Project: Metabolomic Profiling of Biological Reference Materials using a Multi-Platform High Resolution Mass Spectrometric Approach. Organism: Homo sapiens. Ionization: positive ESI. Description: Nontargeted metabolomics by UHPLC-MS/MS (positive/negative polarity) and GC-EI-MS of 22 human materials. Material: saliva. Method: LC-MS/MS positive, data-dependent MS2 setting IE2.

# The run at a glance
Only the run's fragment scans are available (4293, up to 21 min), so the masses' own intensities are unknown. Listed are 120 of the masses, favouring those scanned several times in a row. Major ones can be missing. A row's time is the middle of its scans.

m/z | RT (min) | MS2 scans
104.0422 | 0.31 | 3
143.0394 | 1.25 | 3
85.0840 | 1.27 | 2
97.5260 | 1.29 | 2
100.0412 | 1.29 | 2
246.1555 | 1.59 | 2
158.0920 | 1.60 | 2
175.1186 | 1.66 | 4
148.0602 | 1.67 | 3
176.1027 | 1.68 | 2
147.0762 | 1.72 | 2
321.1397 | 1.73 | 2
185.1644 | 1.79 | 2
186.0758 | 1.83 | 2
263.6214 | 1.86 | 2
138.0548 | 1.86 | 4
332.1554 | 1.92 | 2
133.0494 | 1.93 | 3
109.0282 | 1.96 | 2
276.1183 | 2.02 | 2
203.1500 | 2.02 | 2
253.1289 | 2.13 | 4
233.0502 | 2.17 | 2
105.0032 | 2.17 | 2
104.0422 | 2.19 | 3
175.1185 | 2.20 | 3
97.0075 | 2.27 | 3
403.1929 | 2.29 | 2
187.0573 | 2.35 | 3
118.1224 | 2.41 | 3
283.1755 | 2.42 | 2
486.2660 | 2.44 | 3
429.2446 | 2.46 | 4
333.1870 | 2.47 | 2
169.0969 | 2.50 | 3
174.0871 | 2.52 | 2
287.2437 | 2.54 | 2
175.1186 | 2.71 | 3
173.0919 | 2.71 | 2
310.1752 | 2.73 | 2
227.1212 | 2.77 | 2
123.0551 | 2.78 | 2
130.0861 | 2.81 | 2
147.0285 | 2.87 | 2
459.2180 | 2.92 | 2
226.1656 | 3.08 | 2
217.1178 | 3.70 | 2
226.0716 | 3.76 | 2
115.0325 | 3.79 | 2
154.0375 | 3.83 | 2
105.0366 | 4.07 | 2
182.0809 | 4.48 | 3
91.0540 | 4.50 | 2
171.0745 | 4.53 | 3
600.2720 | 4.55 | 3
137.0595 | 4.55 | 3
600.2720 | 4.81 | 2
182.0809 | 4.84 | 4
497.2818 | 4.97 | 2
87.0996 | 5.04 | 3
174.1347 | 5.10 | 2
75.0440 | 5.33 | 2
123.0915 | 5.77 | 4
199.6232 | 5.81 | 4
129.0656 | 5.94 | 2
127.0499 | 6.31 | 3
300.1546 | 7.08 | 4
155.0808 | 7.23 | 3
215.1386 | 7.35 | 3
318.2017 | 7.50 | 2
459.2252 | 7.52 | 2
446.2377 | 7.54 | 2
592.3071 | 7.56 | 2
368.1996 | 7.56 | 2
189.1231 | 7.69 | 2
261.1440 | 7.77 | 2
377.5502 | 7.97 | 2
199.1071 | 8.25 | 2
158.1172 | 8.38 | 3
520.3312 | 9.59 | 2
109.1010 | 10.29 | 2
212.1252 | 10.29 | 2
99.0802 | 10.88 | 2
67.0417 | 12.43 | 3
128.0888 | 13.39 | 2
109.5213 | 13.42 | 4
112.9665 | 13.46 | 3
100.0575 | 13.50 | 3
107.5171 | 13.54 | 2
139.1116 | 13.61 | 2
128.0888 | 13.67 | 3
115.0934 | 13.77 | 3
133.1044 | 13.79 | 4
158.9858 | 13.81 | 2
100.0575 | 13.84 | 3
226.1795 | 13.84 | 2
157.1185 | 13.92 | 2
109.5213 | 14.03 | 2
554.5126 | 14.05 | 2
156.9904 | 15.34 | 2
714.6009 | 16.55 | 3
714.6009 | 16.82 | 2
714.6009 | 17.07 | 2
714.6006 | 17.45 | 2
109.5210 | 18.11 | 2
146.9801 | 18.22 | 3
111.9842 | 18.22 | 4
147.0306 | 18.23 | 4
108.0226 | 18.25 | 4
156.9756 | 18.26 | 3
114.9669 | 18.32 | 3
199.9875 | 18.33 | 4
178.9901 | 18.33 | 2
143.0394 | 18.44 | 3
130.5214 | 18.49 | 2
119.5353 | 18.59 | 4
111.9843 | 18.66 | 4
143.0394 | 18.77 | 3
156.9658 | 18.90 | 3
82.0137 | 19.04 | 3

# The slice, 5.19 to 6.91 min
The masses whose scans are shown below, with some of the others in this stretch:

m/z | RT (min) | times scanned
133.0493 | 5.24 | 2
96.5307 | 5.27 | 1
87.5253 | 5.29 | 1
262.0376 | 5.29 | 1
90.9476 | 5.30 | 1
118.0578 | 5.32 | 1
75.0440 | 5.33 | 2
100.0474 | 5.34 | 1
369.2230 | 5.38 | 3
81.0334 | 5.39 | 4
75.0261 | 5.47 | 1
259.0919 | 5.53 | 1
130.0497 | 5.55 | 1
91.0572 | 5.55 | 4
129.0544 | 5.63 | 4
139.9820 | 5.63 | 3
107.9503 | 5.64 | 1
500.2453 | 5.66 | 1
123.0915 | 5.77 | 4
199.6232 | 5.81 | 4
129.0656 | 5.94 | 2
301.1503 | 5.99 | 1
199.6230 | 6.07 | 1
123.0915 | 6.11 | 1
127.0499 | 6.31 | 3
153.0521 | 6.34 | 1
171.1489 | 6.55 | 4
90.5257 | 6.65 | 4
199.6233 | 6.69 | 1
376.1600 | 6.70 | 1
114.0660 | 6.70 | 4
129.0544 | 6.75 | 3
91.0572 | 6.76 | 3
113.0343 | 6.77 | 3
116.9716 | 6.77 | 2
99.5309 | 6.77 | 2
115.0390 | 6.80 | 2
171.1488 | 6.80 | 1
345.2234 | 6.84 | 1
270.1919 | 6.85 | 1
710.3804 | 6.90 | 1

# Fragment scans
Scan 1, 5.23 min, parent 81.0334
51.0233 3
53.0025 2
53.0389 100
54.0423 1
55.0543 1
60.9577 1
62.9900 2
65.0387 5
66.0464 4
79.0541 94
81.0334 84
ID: Ion formula C5H5O+; adduct and structure open. (p = 0.97).
Peak assignments:
- 81.0334 precursor
- 53.0389 C4H5+ loss of CO

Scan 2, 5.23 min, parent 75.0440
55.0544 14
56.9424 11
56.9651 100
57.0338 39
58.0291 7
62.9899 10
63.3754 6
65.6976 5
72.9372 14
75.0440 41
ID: Likely formula C3H6O2 ([M+H]+, ion C3H7O2+). Some main peaks are unassigned, so the spectrum may be mixed.

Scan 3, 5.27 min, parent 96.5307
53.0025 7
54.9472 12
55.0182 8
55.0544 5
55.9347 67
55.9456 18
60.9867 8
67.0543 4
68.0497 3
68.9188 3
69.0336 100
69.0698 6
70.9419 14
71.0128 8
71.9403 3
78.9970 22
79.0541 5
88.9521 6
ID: Not annotated.

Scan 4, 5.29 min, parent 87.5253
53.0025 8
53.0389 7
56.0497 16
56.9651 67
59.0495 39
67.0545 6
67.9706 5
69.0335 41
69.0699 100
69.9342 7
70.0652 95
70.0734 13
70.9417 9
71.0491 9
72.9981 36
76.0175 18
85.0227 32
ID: Unassigned.

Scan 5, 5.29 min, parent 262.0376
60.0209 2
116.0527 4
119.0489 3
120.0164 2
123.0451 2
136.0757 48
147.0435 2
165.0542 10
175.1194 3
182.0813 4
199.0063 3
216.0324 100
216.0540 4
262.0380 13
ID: [M+H]+ of C9H11NO6S, probably tyrosine O-sulfate, NC(Cc1ccc(OS(=O)(=O)O)cc1)C(=O)O. (p = 0.76).
Peak assignments:
- 262.0380 precursor
- 216.0324 C8H10NO4S+ loss of CH2O2
- 182.0813 C9H12NO3+ from *Oc1ccc(CC(N)C(=O)O)cc1
- 165.0542 C9H9O3+ loss of H3NO3S
- 136.0757 C8H10NO+ tyrosine immonium
Chance of each structure for C9H11NO6S [M+H]+:
- 0.76 tyrosine O-sulfate, NC(Cc1ccc(OS(=O)(=O)O)cc1)C(=O)O
- 0.24 not listed

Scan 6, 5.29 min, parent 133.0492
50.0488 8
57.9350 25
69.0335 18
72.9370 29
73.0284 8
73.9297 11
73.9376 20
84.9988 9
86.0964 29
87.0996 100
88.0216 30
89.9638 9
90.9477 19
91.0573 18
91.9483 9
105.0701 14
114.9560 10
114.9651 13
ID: Precursor loses CH2O2 + H2O to 69.0335. Small ions: 73.0284 C3H5O2+, 69.0335 C4H5O+.

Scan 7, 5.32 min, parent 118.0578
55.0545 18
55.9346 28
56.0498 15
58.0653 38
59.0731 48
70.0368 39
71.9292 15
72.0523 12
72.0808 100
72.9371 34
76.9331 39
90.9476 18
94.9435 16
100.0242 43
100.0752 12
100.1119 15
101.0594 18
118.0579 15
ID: Precursor loses CH2O2 to 72.0523. Small ions: 72.0808 C4H10N+, 58.0653 C3H8N+, 56.0498 C3H6N+, 55.0545 C4H7+.

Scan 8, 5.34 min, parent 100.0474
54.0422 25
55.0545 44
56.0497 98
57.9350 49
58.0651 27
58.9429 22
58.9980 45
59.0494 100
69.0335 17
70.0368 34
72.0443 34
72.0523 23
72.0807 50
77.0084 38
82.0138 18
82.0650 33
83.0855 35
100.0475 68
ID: Precursor loses CO to 72.0523, CH2O to 70.0368, CH2O2 to 54.0422.

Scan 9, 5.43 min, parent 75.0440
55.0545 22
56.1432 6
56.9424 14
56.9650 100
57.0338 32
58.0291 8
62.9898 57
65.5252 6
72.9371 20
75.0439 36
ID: Likely formula C3H6O2 ([M+H]+, ion C3H7O2+). Some main peaks are unassigned, so the spectrum may be mixed.

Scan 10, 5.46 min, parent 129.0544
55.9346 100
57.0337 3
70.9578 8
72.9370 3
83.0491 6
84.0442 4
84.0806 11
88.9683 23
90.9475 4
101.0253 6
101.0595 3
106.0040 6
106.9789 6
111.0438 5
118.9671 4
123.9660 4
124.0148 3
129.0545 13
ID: Small ions: 83.0491 C5H7O+.

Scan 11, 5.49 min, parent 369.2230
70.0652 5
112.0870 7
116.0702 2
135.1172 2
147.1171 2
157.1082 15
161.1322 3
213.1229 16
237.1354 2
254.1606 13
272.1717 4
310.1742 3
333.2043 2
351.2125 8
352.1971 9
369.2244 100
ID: Likely H-arg-pro-pro-oh sulfate salt, NC(N)=NCCCC(N)C(=O)N1CCCC1C(=O)N1CCCC1C(=O)O or a close isomer (C16H28N6O4, [M+H]+). (p = 0.76).
Peak assignments:
- 369.2244 precursor
- 352.1971 C16H26N5O4+ loss of NH3
- 351.2125 C16H27N6O3+ loss of H2O
- 310.1742 C13H22N6O3+•
- 272.1717 C11H22N5O3+ loss of C5H7NO
- 254.1606 C11H20N5O2+
- 237.1354 C13H19NO3+•
- 213.1229 C10H17N2O3+
- 161.1322 C12H17+
- 157.1082 C6H13N4O+
- 147.1171 C11H15+
- 135.1172 C10H15+
- 116.0702 C5H10NO2+
- 112.0870 C5H10N3+
- 70.0652 C4H8N+

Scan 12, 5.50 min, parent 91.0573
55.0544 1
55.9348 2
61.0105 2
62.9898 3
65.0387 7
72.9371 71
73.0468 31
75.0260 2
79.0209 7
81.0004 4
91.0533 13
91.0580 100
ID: Precursor loses H2O to 73.0468.

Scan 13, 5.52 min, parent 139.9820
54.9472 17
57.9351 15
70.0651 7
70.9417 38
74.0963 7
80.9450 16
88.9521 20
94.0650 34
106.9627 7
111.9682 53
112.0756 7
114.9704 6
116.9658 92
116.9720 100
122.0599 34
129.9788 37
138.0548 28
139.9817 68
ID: Likely inorganic or metal-containing ion. (p = 0.80)

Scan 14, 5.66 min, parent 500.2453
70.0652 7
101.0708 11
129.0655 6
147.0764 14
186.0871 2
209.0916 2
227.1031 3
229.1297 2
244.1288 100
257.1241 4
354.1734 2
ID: Ion formula C20H34N7O8+; adduct and structure open. (p = 1.00).
Peak assignments:
- 257.1241 C10H17N4O4+
- 244.1288 C10H18N3O4+
- 147.0764 C5H11N2O3+
- 129.0655 C5H9N2O2+
- 101.0708 C4H9N2O+
- 70.0652 C4H8N+

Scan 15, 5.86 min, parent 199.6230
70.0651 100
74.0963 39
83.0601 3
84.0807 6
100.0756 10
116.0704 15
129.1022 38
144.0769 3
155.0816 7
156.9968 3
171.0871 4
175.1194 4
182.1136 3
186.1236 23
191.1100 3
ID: No confident match or formula.

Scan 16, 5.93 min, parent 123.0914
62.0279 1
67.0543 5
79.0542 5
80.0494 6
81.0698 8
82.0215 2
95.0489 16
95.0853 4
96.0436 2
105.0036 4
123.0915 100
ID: Likely formula C7H10N2 ([M+H]+, ion C7H11N2+).

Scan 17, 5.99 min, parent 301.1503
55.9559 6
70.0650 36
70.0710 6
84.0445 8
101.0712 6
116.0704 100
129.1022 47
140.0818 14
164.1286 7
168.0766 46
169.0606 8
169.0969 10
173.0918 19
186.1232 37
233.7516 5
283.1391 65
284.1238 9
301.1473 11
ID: Likely formula C12H20N4O5 ([M+H]+, ion C12H21N4O5+). (p = 0.99). Class: Polypeptides.
Peak assignments:
- 301.1473 precursor
- 284.1238 C12H18N3O5+ loss of NH3
- 283.1391 C12H19N4O4+ loss of H2O
- 186.1232 C8H16N3O2+
- 173.0918 C7H13N2O3+
- 169.0969 C8H13N2O2+
- 169.0606 C7H9N2O3+
- 168.0766 C7H10N3O2+
- 164.1286 C7H18NO3+
- 140.0818 C6H10N3O+
- 129.1022 C6H13N2O+
- 116.0704 C5H10NO2+
- 101.0712 C4H9N2O+
- 84.0445 C4H6NO+
- 70.0650 C4H8N+
Chance of each structure for C12H20N4O5 [M+H]+:
- 0.55 Gln-Gly-Pro, NC(=O)CCC(N)C(=O)NCC(=O)N1CCCC1C(=O)O
- 0.45 not listed

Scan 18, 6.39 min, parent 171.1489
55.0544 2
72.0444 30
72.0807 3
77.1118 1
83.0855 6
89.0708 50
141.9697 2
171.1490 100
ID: Likely formula C9H18N2O ([M+H]+, ion C9H19N2O+). (p = 0.90).
Peak assignments:
- 171.1490 precursor
- 89.0708 C3H9N2O+ loss of C6H10
- 83.0855 C6H11+ loss of C3H8N2O
- 72.0807 C4H10N+ loss of C5H9NO
- 72.0444 C3H6NO+ loss of C6H13N
- 55.0544 C4H7+
Chance of each structure for C9H18N2O [M+H]+:
- 0.28 3-Cyclohexyl-1,1-dimethylurea, CN(C)C(=O)NC1CCCCC1
- 0.72 not listed

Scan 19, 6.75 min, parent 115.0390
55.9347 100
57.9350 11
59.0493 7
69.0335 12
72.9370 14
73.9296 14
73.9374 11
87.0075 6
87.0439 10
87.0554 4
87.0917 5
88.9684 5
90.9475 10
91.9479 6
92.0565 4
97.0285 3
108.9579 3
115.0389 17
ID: Likely formula C5H6O3 ([M+H]+, ion C5H7O3+). Some main peaks are unassigned, so the spectrum may be mixed.

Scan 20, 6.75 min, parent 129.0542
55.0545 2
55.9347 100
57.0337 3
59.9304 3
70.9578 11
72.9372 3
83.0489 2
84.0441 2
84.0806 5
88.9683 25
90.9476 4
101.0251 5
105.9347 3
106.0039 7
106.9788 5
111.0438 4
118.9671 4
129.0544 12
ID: Tentative composition C6H9O3+. Some main peaks are unassigned, so the spectrum may be mixed.

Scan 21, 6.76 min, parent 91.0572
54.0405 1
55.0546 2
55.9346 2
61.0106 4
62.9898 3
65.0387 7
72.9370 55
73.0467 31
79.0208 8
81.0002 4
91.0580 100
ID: Precursor loses H2O to 73.0467.

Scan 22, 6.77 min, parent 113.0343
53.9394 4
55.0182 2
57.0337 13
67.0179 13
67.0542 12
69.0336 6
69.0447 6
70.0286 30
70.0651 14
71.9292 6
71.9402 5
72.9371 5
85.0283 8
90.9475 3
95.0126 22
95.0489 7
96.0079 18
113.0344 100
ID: Likely formula C4H4N2O2 ([M+H]+, ion C4H5N2O2+).

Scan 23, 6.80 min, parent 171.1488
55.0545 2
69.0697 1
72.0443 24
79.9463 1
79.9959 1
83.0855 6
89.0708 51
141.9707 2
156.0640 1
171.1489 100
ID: Likely formula C9H18N2O ([M+H]+, ion C9H19N2O+). (p = 0.90).
Peak assignments:
- 171.1489 precursor
- 89.0708 C3H9N2O+ loss of C6H10
- 83.0855 C6H11+ loss of C3H8N2O
- 72.0443 C3H6NO+ loss of C6H13N
Chance of each structure for C9H18N2O [M+H]+:
- 0.28 3-Cyclohexyl-1,1-dimethylurea, CN(C)C(=O)NC1CCCCC1
- 0.72 not listed

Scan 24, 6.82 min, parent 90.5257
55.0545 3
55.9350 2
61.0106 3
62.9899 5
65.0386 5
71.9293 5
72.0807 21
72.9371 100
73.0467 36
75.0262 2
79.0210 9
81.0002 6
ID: No annotation.

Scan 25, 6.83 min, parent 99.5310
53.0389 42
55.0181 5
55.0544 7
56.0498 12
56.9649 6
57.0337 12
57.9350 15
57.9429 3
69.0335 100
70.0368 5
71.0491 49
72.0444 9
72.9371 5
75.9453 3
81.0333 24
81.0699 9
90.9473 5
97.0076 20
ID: No confident match or formula.

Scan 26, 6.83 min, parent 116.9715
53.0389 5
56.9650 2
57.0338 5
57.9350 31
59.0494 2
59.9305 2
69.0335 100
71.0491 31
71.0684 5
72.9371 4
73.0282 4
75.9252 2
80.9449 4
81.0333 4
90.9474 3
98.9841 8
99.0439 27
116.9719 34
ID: Likely inorganic or metal-containing ion. A better scan would help confirm this. (p = 0.78)

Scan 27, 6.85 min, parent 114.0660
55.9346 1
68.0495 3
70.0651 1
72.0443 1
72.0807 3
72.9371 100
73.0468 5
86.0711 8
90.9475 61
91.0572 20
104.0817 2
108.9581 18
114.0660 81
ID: Ion formula C4H8N3O+; adduct and structure open. Possibly formed in the source. Some main peaks are unassigned, so the spectrum may be mixed.

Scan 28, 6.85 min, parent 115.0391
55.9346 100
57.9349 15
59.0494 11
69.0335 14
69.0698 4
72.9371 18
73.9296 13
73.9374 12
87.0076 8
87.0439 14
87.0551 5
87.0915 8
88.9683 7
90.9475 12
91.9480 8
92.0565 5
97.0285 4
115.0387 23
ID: Ion formula C5H7O3+; adduct and structure open. A better scan would help confirm this. Some main peaks are unassigned, so the spectrum may be mixed.

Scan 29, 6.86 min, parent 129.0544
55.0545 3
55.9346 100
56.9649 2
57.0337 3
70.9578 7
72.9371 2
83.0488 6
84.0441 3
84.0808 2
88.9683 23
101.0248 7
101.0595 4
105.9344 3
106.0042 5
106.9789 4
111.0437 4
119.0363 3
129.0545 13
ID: Tentative composition C6H9O3+.

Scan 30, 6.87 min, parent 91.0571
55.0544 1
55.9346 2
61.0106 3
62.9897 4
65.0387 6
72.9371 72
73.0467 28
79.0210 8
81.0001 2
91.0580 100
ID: Precursor loses H2O to 73.0467.

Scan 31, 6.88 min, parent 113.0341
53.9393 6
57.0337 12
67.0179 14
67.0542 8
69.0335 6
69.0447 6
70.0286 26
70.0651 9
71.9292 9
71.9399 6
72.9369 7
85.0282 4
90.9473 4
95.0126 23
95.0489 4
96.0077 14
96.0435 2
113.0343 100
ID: Likely formula C4H4N2O2 ([M+H]+, ion C4H5N2O2+).

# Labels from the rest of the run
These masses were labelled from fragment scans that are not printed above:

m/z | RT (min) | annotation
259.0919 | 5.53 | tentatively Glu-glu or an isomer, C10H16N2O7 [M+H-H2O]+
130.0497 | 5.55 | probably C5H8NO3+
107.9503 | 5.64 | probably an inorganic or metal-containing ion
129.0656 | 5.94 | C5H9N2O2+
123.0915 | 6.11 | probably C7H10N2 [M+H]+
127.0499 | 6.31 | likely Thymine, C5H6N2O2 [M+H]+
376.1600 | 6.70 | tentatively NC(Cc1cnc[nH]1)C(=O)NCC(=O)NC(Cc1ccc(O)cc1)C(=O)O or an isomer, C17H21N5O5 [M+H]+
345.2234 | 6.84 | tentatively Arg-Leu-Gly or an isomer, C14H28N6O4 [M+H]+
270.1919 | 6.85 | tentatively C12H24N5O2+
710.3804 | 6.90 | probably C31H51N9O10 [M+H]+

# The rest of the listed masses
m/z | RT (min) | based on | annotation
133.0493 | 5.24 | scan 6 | unknown
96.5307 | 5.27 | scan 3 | unknown
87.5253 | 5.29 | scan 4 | unknown
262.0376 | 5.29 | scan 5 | likely tyrosine O-sulfate, C9H11NO6S [M+H]+
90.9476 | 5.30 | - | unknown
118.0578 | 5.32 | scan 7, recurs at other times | unknown (perhaps background, or a peak's tail)
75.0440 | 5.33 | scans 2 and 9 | probably C3H6O2 [M+H]+ (the spectrum may be mixed)
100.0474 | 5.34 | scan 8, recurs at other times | unknown (perhaps background, or a peak's tail)
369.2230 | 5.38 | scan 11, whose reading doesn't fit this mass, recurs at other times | unknown (perhaps background, or a peak's tail)
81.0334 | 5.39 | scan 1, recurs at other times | C5H5O+ (perhaps background, or a peak's tail)
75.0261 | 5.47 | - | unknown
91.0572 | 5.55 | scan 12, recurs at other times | unknown (perhaps background, or a peak's tail)
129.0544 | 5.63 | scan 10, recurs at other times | unknown (perhaps background, or a peak's tail)
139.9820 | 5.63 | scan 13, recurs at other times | probably an inorganic or metal-containing ion (perhaps background, or a peak's tail)
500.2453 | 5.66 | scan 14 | C20H34N7O8+
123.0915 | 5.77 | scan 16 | probably C7H10N2 [M+H]+
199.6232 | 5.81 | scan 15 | unknown
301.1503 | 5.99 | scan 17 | probably C12H20N4O5 [M+H]+
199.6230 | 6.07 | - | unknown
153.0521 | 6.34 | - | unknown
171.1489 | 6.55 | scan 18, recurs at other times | probably C9H18N2O [M+H]+ (perhaps background, or a peak's tail)
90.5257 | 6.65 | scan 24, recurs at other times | unknown (perhaps background, or a peak's tail)
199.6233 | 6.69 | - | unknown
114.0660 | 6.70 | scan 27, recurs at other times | probably C4H8N3O+ (the spectrum may be mixed) (perhaps background, or a peak's tail)
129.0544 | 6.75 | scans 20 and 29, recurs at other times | tentatively C6H9O3+ (the spectrum may be mixed) (perhaps background, or a peak's tail)
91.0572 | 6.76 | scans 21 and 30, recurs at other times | unknown (perhaps background, or a peak's tail)
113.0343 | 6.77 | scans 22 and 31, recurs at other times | probably C4H4N2O2 [M+H]+ (perhaps background, or a peak's tail)
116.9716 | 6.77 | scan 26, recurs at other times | probably an inorganic or metal-containing ion (perhaps background, or a peak's tail)
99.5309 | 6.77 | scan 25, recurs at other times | unknown (perhaps background, or a peak's tail)
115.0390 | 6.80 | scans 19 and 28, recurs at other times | probably C5H6O3 [M+H]+ (the spectrum may be mixed) (perhaps background, or a peak's tail)
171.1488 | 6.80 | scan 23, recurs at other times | probably C9H18N2O [M+H]+ (perhaps background, or a peak's tail)